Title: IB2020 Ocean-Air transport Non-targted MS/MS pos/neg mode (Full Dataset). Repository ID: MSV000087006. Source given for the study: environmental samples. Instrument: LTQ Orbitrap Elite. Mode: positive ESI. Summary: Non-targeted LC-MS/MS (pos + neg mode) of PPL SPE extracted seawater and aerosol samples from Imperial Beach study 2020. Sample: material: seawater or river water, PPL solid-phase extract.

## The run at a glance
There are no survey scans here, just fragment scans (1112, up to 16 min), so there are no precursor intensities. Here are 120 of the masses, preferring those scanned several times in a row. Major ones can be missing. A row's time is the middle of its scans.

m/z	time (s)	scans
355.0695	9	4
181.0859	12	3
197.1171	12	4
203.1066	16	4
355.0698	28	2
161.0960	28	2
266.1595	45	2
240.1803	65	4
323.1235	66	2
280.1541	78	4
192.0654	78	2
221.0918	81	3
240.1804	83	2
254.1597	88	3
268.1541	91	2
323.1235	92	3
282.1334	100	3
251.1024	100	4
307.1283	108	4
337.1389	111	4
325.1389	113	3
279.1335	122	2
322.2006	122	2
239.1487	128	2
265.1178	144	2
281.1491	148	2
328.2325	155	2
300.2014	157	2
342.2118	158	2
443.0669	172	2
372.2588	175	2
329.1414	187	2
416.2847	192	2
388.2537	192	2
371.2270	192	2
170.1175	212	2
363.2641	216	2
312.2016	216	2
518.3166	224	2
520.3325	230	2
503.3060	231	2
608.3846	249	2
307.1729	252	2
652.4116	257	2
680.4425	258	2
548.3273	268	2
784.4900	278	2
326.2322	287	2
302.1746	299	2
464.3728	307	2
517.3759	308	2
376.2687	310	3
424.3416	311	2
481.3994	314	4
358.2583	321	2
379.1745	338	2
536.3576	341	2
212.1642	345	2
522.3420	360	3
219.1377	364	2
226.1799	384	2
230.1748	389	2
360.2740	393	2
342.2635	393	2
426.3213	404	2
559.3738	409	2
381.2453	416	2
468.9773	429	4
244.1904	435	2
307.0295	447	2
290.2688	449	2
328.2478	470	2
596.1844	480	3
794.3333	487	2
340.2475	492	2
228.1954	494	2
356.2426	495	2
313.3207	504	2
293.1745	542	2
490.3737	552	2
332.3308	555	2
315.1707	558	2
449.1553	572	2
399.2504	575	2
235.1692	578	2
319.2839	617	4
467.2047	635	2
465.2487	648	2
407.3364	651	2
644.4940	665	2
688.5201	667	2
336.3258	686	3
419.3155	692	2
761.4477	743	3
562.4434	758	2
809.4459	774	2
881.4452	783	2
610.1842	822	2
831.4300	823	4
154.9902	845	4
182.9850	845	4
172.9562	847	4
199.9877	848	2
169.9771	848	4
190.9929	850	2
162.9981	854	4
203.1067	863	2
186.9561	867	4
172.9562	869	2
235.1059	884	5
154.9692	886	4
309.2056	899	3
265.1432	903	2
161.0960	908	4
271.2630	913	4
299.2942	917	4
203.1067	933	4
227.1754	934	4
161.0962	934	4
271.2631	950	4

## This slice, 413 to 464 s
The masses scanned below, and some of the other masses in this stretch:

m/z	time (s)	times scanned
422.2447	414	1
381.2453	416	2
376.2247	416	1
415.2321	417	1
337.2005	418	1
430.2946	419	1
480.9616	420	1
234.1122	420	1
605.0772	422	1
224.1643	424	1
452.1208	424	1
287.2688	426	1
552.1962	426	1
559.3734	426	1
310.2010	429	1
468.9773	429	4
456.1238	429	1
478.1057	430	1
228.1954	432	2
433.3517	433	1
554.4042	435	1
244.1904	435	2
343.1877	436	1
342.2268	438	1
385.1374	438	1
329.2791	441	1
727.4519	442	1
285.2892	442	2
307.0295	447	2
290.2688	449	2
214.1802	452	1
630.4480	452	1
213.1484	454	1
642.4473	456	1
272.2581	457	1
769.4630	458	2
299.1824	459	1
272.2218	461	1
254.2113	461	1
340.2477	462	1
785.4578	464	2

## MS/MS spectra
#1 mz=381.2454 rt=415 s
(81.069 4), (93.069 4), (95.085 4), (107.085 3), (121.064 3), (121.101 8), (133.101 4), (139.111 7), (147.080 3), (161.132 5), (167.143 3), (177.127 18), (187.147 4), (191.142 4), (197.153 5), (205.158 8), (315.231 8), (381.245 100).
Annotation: Tentative formulas, best first: C22H37O3S+ 0.66. Assuming C22H37O3S+: assigned product ions: 315.231 C21H31O2+, 205.158 C14H21O+, 197.153 C12H21O2+, 191.142 C13H19O+, 187.147 C14H19+, 177.127 C12H17O+, 167.143 C11H19O+, 161.132 C12H17+, 147.080 C10H11O+, 139.111 C9H15O+, 133.101 C10H13+, 121.101 C9H13+, 121.064 C8H9O+, 107.085 C8H11+, 95.085 C7H11+, 93.069 C7H9+, 81.069 C6H9+.

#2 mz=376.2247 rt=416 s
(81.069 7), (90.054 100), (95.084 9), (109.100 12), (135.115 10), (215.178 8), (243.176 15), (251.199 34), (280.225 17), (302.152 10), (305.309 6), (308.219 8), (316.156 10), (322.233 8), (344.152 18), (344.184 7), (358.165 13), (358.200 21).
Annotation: Small ions: 109.100 C8H13+, 90.054 C3H8NO2+, 81.069 C6H9+. Tentative formulas, best first: C18H35NO5P+ 0.15.

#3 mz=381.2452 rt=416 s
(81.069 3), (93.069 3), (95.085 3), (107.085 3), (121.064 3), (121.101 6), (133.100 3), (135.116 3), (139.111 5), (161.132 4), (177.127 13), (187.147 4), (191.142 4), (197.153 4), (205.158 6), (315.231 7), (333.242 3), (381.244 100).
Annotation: Neutral losses: CH4S to 333.242. Tentative formulas, best first: C22H37O3S+ 0.75. Assuming C22H37O3S+: assigned ions: 333.242 C21H33O3+, 315.231 C21H31O2+, 205.158 C14H21O+, 197.153 C12H21O2+, 191.142 C13H19O+, 187.147 C14H19+, 177.127 C12H17O+, 161.132 C12H17+, 139.111 C9H15O+, 135.116 C10H15+, 133.100 C10H13+, 121.101 C9H13+, 121.064 C8H9O+, 107.085 C8H11+, 95.085 C7H11+, 93.069 C7H9+, 81.069 C6H9+.

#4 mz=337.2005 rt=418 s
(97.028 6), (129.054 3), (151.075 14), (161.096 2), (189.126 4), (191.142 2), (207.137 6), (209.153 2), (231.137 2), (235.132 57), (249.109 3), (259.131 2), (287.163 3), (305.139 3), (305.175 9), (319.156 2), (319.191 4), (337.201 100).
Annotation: Ion C19H29O5+, likely [M+H]+ of C19H28O5; structure open. Confidence 0.82.
Fragment ions: 337.201: C19H29O5+ (precursor); 287.163: C18H23O3+; 235.132: C14H19O3+ (loss of C5H10O2); 207.137: C13H19O2+ (loss of C6H10O3); 189.126: C13H17O+ (loss of C6H12O4); 151.075: C9H11O2+ (loss of C10H18O3); 129.054: C6H9O3+; 97.028: C5H5O2+

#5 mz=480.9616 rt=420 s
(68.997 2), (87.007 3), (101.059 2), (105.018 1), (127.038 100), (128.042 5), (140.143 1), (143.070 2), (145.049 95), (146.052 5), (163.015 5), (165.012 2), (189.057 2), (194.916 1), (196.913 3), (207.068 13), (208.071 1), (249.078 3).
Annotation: Small ions: 145.049 C6H9O4+, 127.038 C6H7O3+.

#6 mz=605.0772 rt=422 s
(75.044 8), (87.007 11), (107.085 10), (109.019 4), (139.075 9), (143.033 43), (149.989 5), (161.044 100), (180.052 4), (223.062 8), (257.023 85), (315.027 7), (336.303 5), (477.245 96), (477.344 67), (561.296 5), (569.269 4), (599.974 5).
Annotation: Small ions: 161.044 C6H9O5+, 139.075 C8H11O2+, 107.085 C8H11+, 87.007 C3H3O3+, 75.044 C3H7O2+.

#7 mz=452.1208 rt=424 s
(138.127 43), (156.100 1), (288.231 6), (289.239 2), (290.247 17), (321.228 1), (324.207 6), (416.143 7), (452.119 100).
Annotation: Neutral losses: HCl to 416.143. Small ions: 138.127 C9H16N+.

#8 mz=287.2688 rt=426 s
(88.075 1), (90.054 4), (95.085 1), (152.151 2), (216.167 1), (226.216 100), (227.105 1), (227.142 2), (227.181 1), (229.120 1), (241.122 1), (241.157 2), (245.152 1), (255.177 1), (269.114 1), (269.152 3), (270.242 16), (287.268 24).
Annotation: Ion C16H35N2O2+, likely [M+H]+ of C16H34N2O2; structure open. Confidence 0.99.
Fragment ions: 287.268: C16H35N2O2+ (precursor); 270.242: C16H32NO2+ (loss of NH3); 226.216: C14H28NO+ (loss of C2H7NO); 90.054: C3H8NO2+ (loss of C13H27N)
Structure candidates for C16H34N2O2 [M+H]+, most likely first: N-[2-(2-hydroxyethylamino)ethyl]dodecanamide, CCCCCCCCCCCC(=O)NCCNCCO (46%); something else (54%)

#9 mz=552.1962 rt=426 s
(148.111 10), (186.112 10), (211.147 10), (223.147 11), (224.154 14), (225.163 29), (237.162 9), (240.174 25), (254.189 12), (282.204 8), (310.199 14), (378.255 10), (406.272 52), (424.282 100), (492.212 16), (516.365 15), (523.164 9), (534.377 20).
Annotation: Small ions: 148.111 C10H14N+.

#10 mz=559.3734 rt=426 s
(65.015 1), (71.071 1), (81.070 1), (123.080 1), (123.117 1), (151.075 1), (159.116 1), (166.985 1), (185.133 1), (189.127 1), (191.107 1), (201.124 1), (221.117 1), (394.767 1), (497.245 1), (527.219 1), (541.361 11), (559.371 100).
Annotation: Best ion formula, uncertain: C32H51N2O6+. Confidence 0.82.
Fragment ions: 559.371: C32H51N2O6+ (precursor); 541.361: C32H49N2O5+ (loss of H2O); 221.117: C13H17O3+; 191.107: C12H15O2+; 189.127: C13H17O+; 159.116: C12H15+; 151.075: C9H11O2+; 123.117: C9H15+; 123.080: C8H11O+; 81.070: C6H9+

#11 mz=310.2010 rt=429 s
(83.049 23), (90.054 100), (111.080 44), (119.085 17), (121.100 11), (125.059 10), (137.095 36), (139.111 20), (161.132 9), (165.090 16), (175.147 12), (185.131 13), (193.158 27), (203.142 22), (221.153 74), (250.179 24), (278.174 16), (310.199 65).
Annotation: Ion C17H28NO4+, likely [M+H]+ of C17H27NO4; structure open. Confidence 0.83.
Fragment ions: 310.199: C17H28NO4+ (precursor); 278.174: C16H24NO3+ (loss of CH4O); 250.179: C15H24NO2+ (loss of C2H4O2); 221.153: C14H21O2+ (loss of C3H7NO2); 203.142: C14H19O+ (loss of C3H9NO3); 193.158: C13H21O+ (loss of C4H7NO3); 185.131: C14H17+; 175.147: C13H19+ (loss of C4H9NO4); 165.090: C10H13O2+ (loss of C7H15NO2); 161.132: C12H17+ (loss of C5H11NO4); 139.111: C9H15O+ (loss of C8H13NO3); 137.095: C9H13O+ (loss of C8H15NO3); 125.059: C7H9O2+ (loss of C10H19NO2); 121.100: C9H13+ (loss of C8H15NO4); 119.085: C9H11+ (loss of C8H17NO4); 111.080: C7H11O+ (loss of C10H17NO3); 90.054: C3H8NO2+; 83.049: C5H7O+

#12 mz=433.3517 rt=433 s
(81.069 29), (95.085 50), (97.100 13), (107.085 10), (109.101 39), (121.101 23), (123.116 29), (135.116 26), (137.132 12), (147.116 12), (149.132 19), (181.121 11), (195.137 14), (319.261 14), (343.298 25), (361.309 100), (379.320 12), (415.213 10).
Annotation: Ion C24H49O6+, likely [M+H]+ of C24H48O6; structure open. Confidence 0.99.
Fragment ions: 379.320: C24H43O3+ (loss of 3 H2O); 361.309: C24H41O2+; 343.298: C24H39O+; 319.261: C21H35O2+; 195.137: C12H19O2+; 181.121: C11H17O2+; 149.132: C11H17+; 147.116: C11H15+; 137.132: C10H17+; 135.116: C10H15+; 123.116: C9H15+; 121.101: C9H13+; 109.101: C8H13+; 107.085: C8H11+; 97.100: C7H13+; 95.085: C7H11+; 81.069: C6H9+

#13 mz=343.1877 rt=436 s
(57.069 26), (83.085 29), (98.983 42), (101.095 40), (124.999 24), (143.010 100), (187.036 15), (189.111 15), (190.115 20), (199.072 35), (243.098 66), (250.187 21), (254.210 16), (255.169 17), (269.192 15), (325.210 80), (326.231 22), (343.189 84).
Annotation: Small ions: 101.095 C6H13O+, 83.085 C6H11+, 57.069 C4H9+.

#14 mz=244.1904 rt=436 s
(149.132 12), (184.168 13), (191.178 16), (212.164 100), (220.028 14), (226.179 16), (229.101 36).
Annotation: Ion C13H26NO3+, likely [M+H]+ of C13H25NO3; structure open. Confidence 0.83.
Fragment ions: 226.179: C13H24NO2+ (loss of H2O); 212.164: C12H22NO2+ (loss of CH4O); 184.168: C11H22NO+ (loss of C2H4O2); 149.132: C11H17+

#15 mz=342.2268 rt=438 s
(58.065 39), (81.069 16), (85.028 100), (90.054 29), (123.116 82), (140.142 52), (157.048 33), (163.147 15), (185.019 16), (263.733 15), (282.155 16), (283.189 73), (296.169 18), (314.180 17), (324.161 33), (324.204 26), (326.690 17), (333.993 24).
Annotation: Best ion formula, uncertain: C18H32NO5+. Confidence 0.82.
Fragment ions: 283.189: C16H27O4+ (loss of C2H5NO); 163.147: C12H19+ (loss of C6H13NO5); 157.048: C7H9O4+ (loss of C11H23NO); 140.142: C9H18N+; 123.116: C9H15+; 90.054: C3H8NO2+; 85.028: C4H5O2+; 81.069: C6H9+; 58.065: C3H8N+

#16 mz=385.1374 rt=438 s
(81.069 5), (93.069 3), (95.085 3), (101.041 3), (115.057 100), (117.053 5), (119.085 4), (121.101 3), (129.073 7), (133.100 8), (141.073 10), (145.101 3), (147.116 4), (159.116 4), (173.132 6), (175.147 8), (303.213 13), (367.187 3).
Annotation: Small ions: 173.132 C13H17+, 133.100 C10H13+, 81.069 C6H9+.

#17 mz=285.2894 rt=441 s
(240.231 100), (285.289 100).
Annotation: Tentatively N-[3-(Dimethylamino)propyl]dodecanamide, CCCCCCCCCCCC(=O)NCCCN(C)C or a related isomer (C17H36N2O, [M+H]+). This scan alone may not settle the call. Confidence 0.52.
Fragment ions: 285.289: C17H37N2O+ (precursor); 240.231: C15H30NO+ (loss of C2H7N)
Structure candidates for C17H36N2O [M+H]+, most likely first: N-[3-(Dimethylamino)propyl]dodecanamide, CCCCCCCCCCCC(=O)NCCCN(C)C (47%); N-[2-(dimethylamino)ethyl]tridecanamide, CCCCCCCCCCCCC(=O)NCCN(C)C (10%); something else (43%)

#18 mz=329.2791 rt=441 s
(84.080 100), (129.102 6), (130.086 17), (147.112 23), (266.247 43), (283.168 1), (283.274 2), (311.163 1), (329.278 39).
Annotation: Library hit: Lauroyl Lysine; C18H36N2O3; [M+H]+; CCCCCCCCCCCC(=O)NCCCCC(N)C(=O)O. Branching and double-bond position are not determined by this spectrum.
Fragment ions: 329.278: C18H37N2O3+ (precursor); 266.247: C17H32NO+ (loss of CH5NO2); 147.112: C6H15N2O2+ (loss of C12H22O); 130.086: C6H12NO2+ (loss of C12H25NO); 129.102: C6H13N2O+; 84.080: C5H10N+

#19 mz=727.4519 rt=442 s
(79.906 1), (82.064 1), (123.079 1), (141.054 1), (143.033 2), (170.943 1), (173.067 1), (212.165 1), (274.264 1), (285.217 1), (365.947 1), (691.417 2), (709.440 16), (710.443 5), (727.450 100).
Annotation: Ion C41H63N2O9+, likely [M+H]+ of C41H62N2O9; structure open. This scan alone may not settle the call. Confidence 0.76.
Fragment ions: 727.450: C41H63N2O9+ (precursor); 709.440: C41H61N2O8+ (loss of H2O); 285.217: C15H29N2O3+; 143.033: C6H7O4+; 141.054: C7H9O3+; 123.079: C8H11O+; 82.064: C5H8N+

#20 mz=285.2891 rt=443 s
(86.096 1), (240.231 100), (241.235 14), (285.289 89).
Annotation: Best ion formula, uncertain: C17H37N2O+. Confidence 0.63.
Fragment ions: 285.289: C17H37N2O+ (precursor); 240.231: C15H30NO+ (loss of C2H7N)
Structure candidates for C17H36N2O [M+H]+, most likely first: N-[3-(Dimethylamino)propyl]dodecanamide, CCCCCCCCCCCC(=O)NCCCN(C)C (14%); something else (86%)

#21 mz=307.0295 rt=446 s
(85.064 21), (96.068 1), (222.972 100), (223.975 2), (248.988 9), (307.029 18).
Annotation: Tentative formulas, best first: C14H12ClN2O2S+ 0.61. If right, neutral C14H11ClN2O2S, [M+H]+. Assuming C14H12ClN2O2S+: fragments: 248.988 C11H6ClN2OS+, 222.972 C9H4ClN2OS+.

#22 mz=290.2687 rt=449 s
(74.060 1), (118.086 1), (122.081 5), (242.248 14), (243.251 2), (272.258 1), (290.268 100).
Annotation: Ion C16H36NO3+, likely [M+H]+ of C16H35NO3; structure open. Confidence 0.79.
Fragment ions: 290.268: C16H36NO3+ (precursor); 272.258: C16H34NO2+ (loss of H2O); 242.248: C15H32NO+ (loss of CH4O2); 122.081: C4H12NO3+ (loss of C12H24); 118.086: C5H12NO2+ (loss of C11H24O); 74.060: C3H8NO+
Structure candidates for C16H35NO3 [M+H]+, most likely first: N,N-bis(2-hydroxyethyl)dodecan-1-amine oxide, CCCCCCCCCCCC[N+]([O-])(CCO)CCO (46%); something else (54%)

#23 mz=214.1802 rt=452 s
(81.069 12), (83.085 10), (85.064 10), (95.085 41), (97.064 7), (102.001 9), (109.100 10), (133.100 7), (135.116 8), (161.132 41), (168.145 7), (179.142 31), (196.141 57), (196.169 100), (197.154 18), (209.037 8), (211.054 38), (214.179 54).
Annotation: Ion formula C12H24NO2+; adduct and structure open. Confidence 0.99.
Fragment ions: 214.179: C12H24NO2+ (precursor); 197.154: C12H21O2+ (loss of NH3); 196.169: C12H22NO+ (loss of H2O); 179.142: C12H19O+ (loss of H2O + NH3); 161.132: C12H17+ (loss of 2 H2O + NH3); 135.116: C10H15+; 133.100: C10H13+; 109.100: C8H13+ (loss of C4H11NO2); 97.064: C6H9O+ (loss of C6H15NO); 95.085: C7H11+ (loss of C5H13NO2); 85.064: C5H9O+ (loss of C7H15NO); 83.085: C6H11+ (loss of C6H13NO2); 81.069: C6H9+ (loss of C6H15NO2)
Structure candidates for C12H23NO2 [M+H]+, most likely first: 12-aminododec-5-enoic acid, NCCCCCCC=CCCCC(=O)O (36%); something else (64%)

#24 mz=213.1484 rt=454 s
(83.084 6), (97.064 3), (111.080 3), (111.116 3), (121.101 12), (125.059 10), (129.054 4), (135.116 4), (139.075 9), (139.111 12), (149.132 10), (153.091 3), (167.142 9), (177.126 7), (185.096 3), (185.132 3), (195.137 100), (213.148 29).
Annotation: Ion C12H21O3+, likely [M+H]+ of C12H20O3; structure open. This scan alone may not settle the call. Confidence 0.86.
Fragment ions: 213.148: C12H21O3+ (precursor); 195.137: C12H19O2+ (loss of H2O); 177.126: C12H17O+ (loss of 2 H2O); 167.142: C11H19O+ (loss of CH2O2); 149.132: C11H17+ (loss of CH2O2 + H2O); 139.111: C9H15O+ (loss of C3H6O2); 139.075: C8H11O2+ (loss of C4H10O); 129.054: C6H9O3+ (loss of C6H12); 125.059: C7H9O2+ (loss of C5H12O); 121.101: C9H13+ (loss of C3H8O3)
Structure candidates for C12H20O3 [M+H]+, most likely first: 5-hexyl-4-hydroxy-3,5-dimethylfuran-2-one, CCCCCCC1(C)OC(=O)C(C)=C1O (11%); CCCC(C)C1OC(=O)C(C)=C(O)C1C (in silico) (5%); Alkyldihydropyrone C, CCC(C)CCC1CC(O)=C(C)C(=O)O1 (4%); Alkyldihydropyrone D, CC1=C(O)CC(CCCC(C)C)OC1=O (4%); something else (76%)

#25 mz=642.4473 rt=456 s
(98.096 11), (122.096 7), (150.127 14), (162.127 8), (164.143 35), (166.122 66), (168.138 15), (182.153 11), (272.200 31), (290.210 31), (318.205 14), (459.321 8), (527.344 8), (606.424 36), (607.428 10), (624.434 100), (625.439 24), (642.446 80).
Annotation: Ion C37H60N3O6+, likely [M+H]+ of C37H59N3O6; structure open. Confidence 0.70.
Fragment ions: 642.446: C37H60N3O6+ (precursor); 624.434: C37H58N3O5+ (loss of H2O); 606.424: C37H56N3O4+ (loss of 2 H2O); 527.344: C31H47N2O5+ (loss of C6H13NO); 459.321: C27H43N2O4+ (loss of C10H17NO2); 318.205: C19H28NO3+; 290.210: C18H28NO2+; 272.200: C18H26NO+; 182.153: C11H20NO+; 168.138: C10H18NO+; 166.122: C10H16NO+; 164.143: C11H18N+; 162.127: C11H16N+; 150.127: C10H16N+; 122.096: C8H12N+; 98.096: C6H12N+

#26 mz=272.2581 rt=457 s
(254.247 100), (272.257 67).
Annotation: Ion formula C16H34NO2+; adduct and structure open. Another ion of the same compound would help confirm this. Confidence 0.90.
Fragment ions: 272.257: C16H34NO2+ (precursor); 254.247: C16H32NO+ (loss of H2O)

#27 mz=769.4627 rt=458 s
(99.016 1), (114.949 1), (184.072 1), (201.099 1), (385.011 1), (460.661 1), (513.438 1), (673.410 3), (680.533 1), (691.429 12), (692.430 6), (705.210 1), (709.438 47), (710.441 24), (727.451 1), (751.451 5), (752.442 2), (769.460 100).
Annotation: Neutral losses: H2O to 751.451, C2H4O2 to 709.438.

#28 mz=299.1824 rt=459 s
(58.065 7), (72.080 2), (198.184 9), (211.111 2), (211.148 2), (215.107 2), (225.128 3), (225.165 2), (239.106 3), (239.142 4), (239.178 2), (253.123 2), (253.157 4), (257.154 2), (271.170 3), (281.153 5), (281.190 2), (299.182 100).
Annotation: Small ions: 72.080 C4H10N+, 58.065 C3H8N+.

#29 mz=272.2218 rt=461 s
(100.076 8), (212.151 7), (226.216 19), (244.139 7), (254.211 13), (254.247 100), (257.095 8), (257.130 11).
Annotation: Best ion formula, uncertain: C15H30NO3+.

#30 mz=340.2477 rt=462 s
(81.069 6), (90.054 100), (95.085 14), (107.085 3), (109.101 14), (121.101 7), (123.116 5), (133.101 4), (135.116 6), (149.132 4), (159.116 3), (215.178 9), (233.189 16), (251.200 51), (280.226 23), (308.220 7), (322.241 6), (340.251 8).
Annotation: Tentatively the lipid FA 16:2;O amide of alanine (C19H33NO4, [M+H]+). Confidence 0.68.
Fragment ions: 308.220: C18H30NO3+ (loss of CH4O); 280.226: C17H30NO2+ (loss of C2H4O2); 251.200: C16H27O2+ (loss of C3H7NO2); 233.189: C16H25O+ (loss of C3H9NO3); 215.178: C16H23+; 149.132: C11H17+ (loss of C8H17NO4); 135.116: C10H15+; 123.116: C9H15+; 121.101: C9H13+; 109.101: C8H13+; 95.085: C7H11+; 90.054: C3H8NO2+; 81.069: C6H9+

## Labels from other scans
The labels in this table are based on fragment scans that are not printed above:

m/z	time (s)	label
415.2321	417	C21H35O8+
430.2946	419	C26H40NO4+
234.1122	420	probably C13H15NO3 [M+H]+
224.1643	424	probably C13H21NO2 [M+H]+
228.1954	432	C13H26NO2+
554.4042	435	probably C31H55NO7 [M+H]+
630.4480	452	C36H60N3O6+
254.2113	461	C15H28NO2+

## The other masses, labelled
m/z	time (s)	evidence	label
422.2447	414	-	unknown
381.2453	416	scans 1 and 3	unknown
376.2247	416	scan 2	unknown
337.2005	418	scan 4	probably C19H28O5 [M+H]+
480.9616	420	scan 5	unknown
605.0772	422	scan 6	unknown
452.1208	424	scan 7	unknown
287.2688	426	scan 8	probably C16H34N2O2 [M+H]+
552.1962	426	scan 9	unknown
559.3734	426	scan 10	tentatively C32H51N2O6+
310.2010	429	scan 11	probably C17H27NO4 [M+H]+
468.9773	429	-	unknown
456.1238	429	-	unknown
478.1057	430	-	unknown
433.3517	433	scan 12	probably C24H48O6 [M+H]+
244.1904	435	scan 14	probably C13H25NO3 [M+H]+
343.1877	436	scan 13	unknown
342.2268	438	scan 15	tentatively C18H32NO5+
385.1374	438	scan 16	unknown
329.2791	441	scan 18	putatively Lauroyl Lysine or an isomer, C18H36N2O3 [M+H]+
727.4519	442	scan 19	probably C41H62N2O9 [M+H]+
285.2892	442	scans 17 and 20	tentatively N-[3-(Dimethylamino)propyl]dodecanamide or an isomer, C17H36N2O [M+H]+, usually a lab contaminant
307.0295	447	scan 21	unknown
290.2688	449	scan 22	probably C16H35NO3 [M+H]+
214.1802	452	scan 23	C12H24NO2+
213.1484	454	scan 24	probably C12H20O3 [M+H]+
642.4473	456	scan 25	probably C37H59N3O6 [M+H]+
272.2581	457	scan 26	probably C16H34NO2+
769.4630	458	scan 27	unknown
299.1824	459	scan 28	unknown
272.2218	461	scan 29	tentatively C15H30NO3+
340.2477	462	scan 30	tentatively FA 16:2;O amide of alanine, C19H33NO4 [M+H]+
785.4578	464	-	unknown